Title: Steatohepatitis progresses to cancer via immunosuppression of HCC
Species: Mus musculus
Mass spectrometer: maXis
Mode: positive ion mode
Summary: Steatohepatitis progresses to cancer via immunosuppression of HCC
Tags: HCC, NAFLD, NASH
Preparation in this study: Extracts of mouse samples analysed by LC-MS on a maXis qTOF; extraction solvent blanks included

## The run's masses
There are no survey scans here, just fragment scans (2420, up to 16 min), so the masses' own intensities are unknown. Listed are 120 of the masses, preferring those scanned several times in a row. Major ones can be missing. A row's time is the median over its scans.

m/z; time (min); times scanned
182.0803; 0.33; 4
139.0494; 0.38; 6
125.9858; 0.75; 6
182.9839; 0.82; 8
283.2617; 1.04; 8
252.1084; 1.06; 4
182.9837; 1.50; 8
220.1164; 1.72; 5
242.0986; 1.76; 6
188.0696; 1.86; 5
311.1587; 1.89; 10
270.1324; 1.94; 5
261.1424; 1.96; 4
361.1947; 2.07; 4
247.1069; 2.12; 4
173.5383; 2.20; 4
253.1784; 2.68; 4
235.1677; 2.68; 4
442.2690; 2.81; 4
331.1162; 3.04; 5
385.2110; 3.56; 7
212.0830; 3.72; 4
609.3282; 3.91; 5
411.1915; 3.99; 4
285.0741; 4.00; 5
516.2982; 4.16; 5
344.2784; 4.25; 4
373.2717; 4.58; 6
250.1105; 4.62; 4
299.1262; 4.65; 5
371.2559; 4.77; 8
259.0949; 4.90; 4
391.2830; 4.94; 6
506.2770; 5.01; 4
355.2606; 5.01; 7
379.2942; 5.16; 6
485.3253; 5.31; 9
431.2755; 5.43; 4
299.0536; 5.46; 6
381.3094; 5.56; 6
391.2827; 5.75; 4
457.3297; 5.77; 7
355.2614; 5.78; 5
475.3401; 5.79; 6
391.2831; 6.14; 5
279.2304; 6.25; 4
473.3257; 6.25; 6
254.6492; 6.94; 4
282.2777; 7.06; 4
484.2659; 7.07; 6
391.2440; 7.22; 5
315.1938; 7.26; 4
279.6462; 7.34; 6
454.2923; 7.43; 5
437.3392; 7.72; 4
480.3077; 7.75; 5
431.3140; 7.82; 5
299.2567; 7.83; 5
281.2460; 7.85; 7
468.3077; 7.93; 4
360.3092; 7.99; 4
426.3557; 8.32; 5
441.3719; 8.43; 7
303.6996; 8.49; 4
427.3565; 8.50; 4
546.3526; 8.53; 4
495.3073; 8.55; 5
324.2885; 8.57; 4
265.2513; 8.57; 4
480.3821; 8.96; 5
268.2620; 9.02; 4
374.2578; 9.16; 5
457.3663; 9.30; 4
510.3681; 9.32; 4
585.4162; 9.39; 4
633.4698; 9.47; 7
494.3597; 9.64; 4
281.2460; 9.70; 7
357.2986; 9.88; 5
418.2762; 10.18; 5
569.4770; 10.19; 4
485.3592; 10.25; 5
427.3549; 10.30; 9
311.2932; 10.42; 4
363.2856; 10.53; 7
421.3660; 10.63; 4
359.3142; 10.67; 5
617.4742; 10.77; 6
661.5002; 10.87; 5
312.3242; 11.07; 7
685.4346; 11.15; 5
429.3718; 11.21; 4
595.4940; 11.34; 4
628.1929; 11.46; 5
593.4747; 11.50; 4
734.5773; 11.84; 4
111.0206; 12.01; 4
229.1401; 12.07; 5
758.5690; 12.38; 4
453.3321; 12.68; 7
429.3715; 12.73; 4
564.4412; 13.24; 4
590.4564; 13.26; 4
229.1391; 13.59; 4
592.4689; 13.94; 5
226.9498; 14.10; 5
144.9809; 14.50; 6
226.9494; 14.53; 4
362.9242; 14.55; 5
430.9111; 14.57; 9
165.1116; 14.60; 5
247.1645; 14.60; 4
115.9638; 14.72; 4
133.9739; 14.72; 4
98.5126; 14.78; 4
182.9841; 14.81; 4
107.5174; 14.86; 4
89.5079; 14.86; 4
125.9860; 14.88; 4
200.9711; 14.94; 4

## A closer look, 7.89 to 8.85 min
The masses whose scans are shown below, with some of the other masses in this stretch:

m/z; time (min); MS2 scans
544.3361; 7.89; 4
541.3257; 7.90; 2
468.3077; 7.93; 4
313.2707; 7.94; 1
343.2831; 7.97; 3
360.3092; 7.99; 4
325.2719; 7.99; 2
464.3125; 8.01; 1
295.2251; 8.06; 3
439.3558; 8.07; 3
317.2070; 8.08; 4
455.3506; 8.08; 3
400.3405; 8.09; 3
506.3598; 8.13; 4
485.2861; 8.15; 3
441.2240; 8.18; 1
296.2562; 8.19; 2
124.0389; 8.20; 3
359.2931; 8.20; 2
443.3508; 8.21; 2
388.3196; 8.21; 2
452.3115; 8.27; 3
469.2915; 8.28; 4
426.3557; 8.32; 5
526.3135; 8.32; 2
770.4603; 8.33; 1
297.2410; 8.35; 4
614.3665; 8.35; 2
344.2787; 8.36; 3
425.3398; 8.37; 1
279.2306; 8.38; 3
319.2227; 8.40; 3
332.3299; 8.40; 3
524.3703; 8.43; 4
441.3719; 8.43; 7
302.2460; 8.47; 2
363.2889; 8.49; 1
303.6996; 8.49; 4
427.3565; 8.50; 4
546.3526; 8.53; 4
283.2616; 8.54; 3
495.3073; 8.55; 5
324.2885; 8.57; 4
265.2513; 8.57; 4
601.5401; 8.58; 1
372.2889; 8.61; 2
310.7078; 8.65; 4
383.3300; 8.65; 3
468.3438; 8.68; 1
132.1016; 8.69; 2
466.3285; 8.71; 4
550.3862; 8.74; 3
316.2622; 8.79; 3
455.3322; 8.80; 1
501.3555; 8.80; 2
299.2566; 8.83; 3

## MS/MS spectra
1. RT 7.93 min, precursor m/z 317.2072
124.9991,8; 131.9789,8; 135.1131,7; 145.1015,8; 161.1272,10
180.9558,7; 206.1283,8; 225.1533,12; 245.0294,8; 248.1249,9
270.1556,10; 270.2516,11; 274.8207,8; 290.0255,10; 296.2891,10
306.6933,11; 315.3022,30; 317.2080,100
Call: Composition C18H30NaO3+; not identified further. This ion alone may not settle the call.

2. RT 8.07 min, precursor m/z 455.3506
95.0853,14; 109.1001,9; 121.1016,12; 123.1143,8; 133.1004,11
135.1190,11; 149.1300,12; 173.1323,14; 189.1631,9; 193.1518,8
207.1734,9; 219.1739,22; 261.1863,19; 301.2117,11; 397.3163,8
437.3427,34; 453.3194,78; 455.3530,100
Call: Fragments with one fitting formula: 173.1323 C13H17+, 133.1004 C10H13+, 109.1001 C8H13+, 95.0853 C7H11+. Formula: undetermined. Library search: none.

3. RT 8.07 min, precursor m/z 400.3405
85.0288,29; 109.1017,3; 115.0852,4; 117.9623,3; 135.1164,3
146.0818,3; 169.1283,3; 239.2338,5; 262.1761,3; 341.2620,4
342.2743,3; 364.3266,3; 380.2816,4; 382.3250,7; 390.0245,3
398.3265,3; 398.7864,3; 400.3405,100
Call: Composition C23H46NO4+; not identified further.

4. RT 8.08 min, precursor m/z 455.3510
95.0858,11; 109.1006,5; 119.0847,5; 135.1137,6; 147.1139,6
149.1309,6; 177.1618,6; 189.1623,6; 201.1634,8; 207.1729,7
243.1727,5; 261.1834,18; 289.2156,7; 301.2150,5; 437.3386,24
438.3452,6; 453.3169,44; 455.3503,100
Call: C30H47O3+; most likely C30H46O3 as [M+H]+. No structure assigned. Likely class: Prenol lipids.
Peak assignments: 455.3503 C30H47O3+ (precursor); 438.3452 C30H46O2+•; 437.3386 C30H45O2+; 301.2150 C20H29O2+; 289.2156 C19H29O2+; 261.1834 C17H25O2+; 243.1727 C17H23O+; 207.1729 C14H23O+; 201.1634 C15H21+; 189.1623 C14H21+; 177.1618 C13H21+; 149.1309 C11H17+; 119.0847 C9H11+; 109.1006 C8H13+; 95.0858 C7H11+

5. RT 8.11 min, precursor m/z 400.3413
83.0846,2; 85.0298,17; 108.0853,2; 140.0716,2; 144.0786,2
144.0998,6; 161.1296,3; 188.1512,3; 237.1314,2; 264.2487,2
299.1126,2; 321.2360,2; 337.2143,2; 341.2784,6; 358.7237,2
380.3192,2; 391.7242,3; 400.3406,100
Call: Tentative composition C23H46NO4+.

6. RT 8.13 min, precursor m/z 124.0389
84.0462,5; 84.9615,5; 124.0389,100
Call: Tentative composition C6H6NO2+. A better scan would help confirm this.

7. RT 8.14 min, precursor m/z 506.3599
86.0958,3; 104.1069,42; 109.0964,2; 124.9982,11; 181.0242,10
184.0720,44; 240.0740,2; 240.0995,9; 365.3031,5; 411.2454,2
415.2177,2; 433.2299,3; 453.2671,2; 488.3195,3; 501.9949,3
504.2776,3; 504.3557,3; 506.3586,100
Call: Likely the lipid LPC O-18:2 (C26H52NO6P, [M+H]+).
Peak assignments: 365.3031 C23H41O3+; 184.0720 C5H15NO4P+; 181.0242 C5H10O5P+; 124.9982 C2H6O4P+; 104.1069 C5H14NO+; 86.0958 C5H12N+

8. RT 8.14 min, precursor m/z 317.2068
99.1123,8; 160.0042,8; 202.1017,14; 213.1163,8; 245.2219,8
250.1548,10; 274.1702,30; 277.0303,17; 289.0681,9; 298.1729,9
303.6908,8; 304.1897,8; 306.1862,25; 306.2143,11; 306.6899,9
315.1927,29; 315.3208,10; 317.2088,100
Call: Composition C18H30NaO3+; not identified further. This ion alone may not settle the call.

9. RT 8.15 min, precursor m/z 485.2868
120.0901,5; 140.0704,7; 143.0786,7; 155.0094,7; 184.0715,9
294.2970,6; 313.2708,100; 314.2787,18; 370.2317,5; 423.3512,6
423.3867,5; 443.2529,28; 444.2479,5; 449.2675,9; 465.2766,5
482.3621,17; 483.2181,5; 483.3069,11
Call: Likely the lipid LPG 16:0 (C22H45O9P, [M+H]+).
Peak assignments: 313.2708 C19H37O3+; 155.0094 C3H8O5P+

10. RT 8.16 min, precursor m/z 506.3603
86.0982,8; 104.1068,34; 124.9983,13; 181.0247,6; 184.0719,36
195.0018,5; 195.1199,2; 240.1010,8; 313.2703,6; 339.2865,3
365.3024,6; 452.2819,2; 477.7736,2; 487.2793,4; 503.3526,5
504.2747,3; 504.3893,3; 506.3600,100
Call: C26H53NO6P+; most likely C26H52NO6P as [M+H]+. No structure assigned. Likely class: Glycerophospholipids.
Peak assignments: 506.3600 C26H53NO6P+ (precursor); 365.3024 C23H41O3+; 339.2865 C21H39O3+; 313.2703 C19H37O3+; 184.0719 C5H15NO4P+; 181.0247 C5H10O5P+; 124.9983 C2H6O4P+; 104.1068 C5H14NO+

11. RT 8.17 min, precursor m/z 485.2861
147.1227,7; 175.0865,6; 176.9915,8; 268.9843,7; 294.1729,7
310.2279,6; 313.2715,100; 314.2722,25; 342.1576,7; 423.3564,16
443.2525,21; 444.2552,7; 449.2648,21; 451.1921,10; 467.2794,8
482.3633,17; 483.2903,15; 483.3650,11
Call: Likely the lipid LPG 16:0 (C22H45O9P, [M+H]+).
Peak assignments: 449.2648 C22H42O7P+; 313.2715 C19H37O3+

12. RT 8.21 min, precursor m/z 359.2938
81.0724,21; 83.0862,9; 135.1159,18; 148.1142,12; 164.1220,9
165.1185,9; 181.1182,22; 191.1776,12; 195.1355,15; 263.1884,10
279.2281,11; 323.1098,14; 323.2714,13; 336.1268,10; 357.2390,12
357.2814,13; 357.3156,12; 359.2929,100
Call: Composition C24H39O2+; not identified further. A better scan would help confirm this.

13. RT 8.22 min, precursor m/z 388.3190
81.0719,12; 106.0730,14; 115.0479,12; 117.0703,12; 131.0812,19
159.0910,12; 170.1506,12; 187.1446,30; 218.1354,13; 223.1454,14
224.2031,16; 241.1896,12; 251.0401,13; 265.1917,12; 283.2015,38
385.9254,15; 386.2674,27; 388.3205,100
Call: Tentative composition C25H42NO2+. Much of the strong signal is not assigned to this ion.

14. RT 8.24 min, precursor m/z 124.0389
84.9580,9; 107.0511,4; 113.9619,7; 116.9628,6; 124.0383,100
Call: Composition C6H6NO2+; not identified further.

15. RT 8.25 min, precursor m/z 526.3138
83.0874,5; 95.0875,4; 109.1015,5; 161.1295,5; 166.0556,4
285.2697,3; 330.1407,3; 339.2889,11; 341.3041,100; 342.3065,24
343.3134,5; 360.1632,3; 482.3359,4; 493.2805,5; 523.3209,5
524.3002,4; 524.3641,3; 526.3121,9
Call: Tentative composition C24H49NO9P+.
Peak assignments: 526.3121 C24H49NO9P+ (precursor); 341.3041 C21H41O3+; 339.2889 C21H39O3+; 109.1015 C8H13+

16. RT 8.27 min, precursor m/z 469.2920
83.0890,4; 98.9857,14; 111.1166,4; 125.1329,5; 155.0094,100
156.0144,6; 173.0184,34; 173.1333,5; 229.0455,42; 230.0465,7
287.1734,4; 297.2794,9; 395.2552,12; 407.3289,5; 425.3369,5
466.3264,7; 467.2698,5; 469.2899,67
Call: A weak lead: LPG O-16:1, C22H45O8P, [M+H]+. A better scan would help confirm this.
Peak assignments: 469.2899 C22H46O8P+ (precursor); 395.2552 C19H40O6P+; 229.0455 C6H14O7P+; 155.0094 C3H8O5P+; 111.1166 C8H15+

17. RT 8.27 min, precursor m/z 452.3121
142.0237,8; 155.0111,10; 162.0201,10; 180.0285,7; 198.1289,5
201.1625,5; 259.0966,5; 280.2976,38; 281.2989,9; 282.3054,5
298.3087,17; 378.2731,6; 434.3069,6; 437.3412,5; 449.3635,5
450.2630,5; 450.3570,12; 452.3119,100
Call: A weak lead: LPE O-17:1, C22H46NO6P, [M+H]+.

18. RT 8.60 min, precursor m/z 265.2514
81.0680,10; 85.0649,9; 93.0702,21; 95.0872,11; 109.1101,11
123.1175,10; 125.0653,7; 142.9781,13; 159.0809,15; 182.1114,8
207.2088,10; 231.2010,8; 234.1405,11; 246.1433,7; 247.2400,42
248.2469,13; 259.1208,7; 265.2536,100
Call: Neutral losses: H2O to 247.2400. Fragments with one fitting formula: 93.0702 C7H9+, 85.0649 C5H9O+. Formula: undetermined. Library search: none.

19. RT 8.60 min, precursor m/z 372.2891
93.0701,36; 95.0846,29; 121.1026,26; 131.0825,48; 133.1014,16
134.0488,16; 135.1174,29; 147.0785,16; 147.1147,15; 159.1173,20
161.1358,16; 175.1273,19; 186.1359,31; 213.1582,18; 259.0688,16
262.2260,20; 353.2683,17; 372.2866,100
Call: Composition C24H38NO2+; not identified further.

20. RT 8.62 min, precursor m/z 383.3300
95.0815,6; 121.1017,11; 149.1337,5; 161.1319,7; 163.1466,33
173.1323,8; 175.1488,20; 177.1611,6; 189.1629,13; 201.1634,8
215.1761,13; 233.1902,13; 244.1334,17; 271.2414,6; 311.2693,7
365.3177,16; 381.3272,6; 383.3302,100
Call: Composition C27H43O+; not identified further.

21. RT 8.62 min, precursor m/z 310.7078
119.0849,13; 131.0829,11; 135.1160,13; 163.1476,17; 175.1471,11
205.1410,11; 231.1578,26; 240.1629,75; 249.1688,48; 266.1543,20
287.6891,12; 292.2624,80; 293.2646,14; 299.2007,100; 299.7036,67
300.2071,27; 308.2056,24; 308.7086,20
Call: Formula: undetermined. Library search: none.

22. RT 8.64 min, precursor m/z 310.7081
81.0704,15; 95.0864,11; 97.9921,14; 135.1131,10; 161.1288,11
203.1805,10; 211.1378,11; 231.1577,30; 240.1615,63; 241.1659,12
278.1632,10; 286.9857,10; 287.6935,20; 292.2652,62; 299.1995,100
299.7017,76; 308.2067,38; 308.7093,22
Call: Fragments with one fitting formula: 81.0704 C6H9+. Formula: undetermined. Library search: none.

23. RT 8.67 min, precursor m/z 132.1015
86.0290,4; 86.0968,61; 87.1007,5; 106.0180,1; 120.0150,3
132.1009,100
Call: C6H14NO2+; most likely C6H13NO2 as [M+H]+. No structure assigned.
Candidates for C6H13NO2 [M+H]+, with the chance of each: Leucine, CC(C)CC(N)C(=O)O: 36%; not listed: 64%
Peak assignments: 132.1009 C6H14NO2+ (precursor); 86.0968 C5H12N+

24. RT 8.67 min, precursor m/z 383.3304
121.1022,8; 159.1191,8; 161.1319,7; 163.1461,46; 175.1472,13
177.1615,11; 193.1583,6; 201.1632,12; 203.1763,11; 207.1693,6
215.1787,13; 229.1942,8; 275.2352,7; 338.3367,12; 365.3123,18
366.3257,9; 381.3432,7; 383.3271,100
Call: Tentative composition C27H43O+.
Peak assignments: 383.3271 C27H43O+ (precursor); 366.3257 C27H42+•; 275.2352 C19H31O+; 229.1942 C17H25+; 215.1787 C16H23+; 201.1632 C15H21+; 193.1583 C13H21O+; 177.1615 C13H21+; 175.1472 C13H19+; 163.1461 C12H19+; 161.1319 C12H17+

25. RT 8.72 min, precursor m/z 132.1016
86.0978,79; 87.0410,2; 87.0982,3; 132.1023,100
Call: Tentative composition C6H14NO2+. A better scan would help confirm this.

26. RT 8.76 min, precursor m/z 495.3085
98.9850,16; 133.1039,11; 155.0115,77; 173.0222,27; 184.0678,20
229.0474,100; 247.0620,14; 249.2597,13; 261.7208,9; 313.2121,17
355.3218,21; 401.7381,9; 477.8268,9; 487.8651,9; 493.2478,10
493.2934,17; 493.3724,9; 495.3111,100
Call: Formula: undetermined. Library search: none.

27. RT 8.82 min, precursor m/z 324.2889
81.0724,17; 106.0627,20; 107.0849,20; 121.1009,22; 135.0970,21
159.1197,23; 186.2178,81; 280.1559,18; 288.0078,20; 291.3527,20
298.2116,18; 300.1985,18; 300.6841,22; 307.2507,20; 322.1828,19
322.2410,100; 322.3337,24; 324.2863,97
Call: Tentative composition C20H38NO2+. Much of the strong signal is not assigned to this ion.

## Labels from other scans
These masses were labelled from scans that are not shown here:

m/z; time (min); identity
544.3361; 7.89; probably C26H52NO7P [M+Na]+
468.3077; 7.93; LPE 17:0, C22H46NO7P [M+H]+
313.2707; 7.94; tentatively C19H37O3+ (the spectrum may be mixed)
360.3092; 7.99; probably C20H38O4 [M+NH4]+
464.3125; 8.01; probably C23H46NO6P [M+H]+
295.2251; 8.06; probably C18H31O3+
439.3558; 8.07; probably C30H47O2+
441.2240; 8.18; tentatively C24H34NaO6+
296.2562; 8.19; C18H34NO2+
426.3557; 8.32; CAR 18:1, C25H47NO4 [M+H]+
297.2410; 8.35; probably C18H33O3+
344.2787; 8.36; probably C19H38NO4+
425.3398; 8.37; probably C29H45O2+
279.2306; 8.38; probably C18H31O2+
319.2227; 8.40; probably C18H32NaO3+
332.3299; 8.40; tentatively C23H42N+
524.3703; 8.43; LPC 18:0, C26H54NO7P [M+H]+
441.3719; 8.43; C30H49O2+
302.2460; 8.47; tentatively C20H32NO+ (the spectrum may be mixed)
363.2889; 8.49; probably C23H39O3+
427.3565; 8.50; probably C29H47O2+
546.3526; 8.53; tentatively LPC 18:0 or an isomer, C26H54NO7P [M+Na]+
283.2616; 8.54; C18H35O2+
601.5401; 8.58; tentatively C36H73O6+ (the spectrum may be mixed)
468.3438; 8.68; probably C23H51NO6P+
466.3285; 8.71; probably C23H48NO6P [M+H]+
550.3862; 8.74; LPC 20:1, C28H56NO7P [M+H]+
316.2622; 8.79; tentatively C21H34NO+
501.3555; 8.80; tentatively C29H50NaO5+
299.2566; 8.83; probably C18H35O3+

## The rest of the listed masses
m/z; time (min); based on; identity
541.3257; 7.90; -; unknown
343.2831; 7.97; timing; probably [M+H]+ of the molecule that gives 360.3092 (C20H38O4)
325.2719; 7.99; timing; probably [M+H-H2O]+ of the molecule that gives 360.3092 (C20H38O4)
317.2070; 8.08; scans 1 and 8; probably C18H30NaO3+
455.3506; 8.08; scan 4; probably C30H46O3 [M+H]+
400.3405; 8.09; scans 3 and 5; probably C23H46NO4+
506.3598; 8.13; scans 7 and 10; likely LPC O-18:2, C26H52NO6P [M+H]+
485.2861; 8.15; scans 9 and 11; likely LPG 16:0, C22H45O9P [M+H]+
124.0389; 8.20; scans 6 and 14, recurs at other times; tentatively C6H6NO2+ (perhaps background, or a peak's tail)
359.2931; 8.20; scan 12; probably C24H39O2+
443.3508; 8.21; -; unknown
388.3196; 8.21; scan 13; tentatively C25H42NO2+ (the spectrum may be mixed)
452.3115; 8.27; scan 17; tentatively LPE O-17:1, C22H46NO6P [M+H]+
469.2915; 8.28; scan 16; tentatively LPG O-16:1, C22H45O8P [M+H]+
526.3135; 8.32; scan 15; tentatively C24H49NO9P+
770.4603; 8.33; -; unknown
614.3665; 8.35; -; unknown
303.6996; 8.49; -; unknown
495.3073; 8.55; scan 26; unknown
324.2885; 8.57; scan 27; tentatively C20H38NO2+ (the spectrum may be mixed)
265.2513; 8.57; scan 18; unknown
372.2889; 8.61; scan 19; probably C24H38NO2+
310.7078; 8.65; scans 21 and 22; unknown
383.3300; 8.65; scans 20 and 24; probably C27H43O+
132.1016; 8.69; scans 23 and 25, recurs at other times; probably C6H13NO2 [M+H]+ (perhaps background, or a peak's tail)
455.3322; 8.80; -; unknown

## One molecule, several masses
- At 7.99 min, 3 masses probably come from one molecule, C20H38O4: 360.3092 [M+NH4]+, 343.2831 [M+H]+ and 325.2719 [M+H-H2O]+.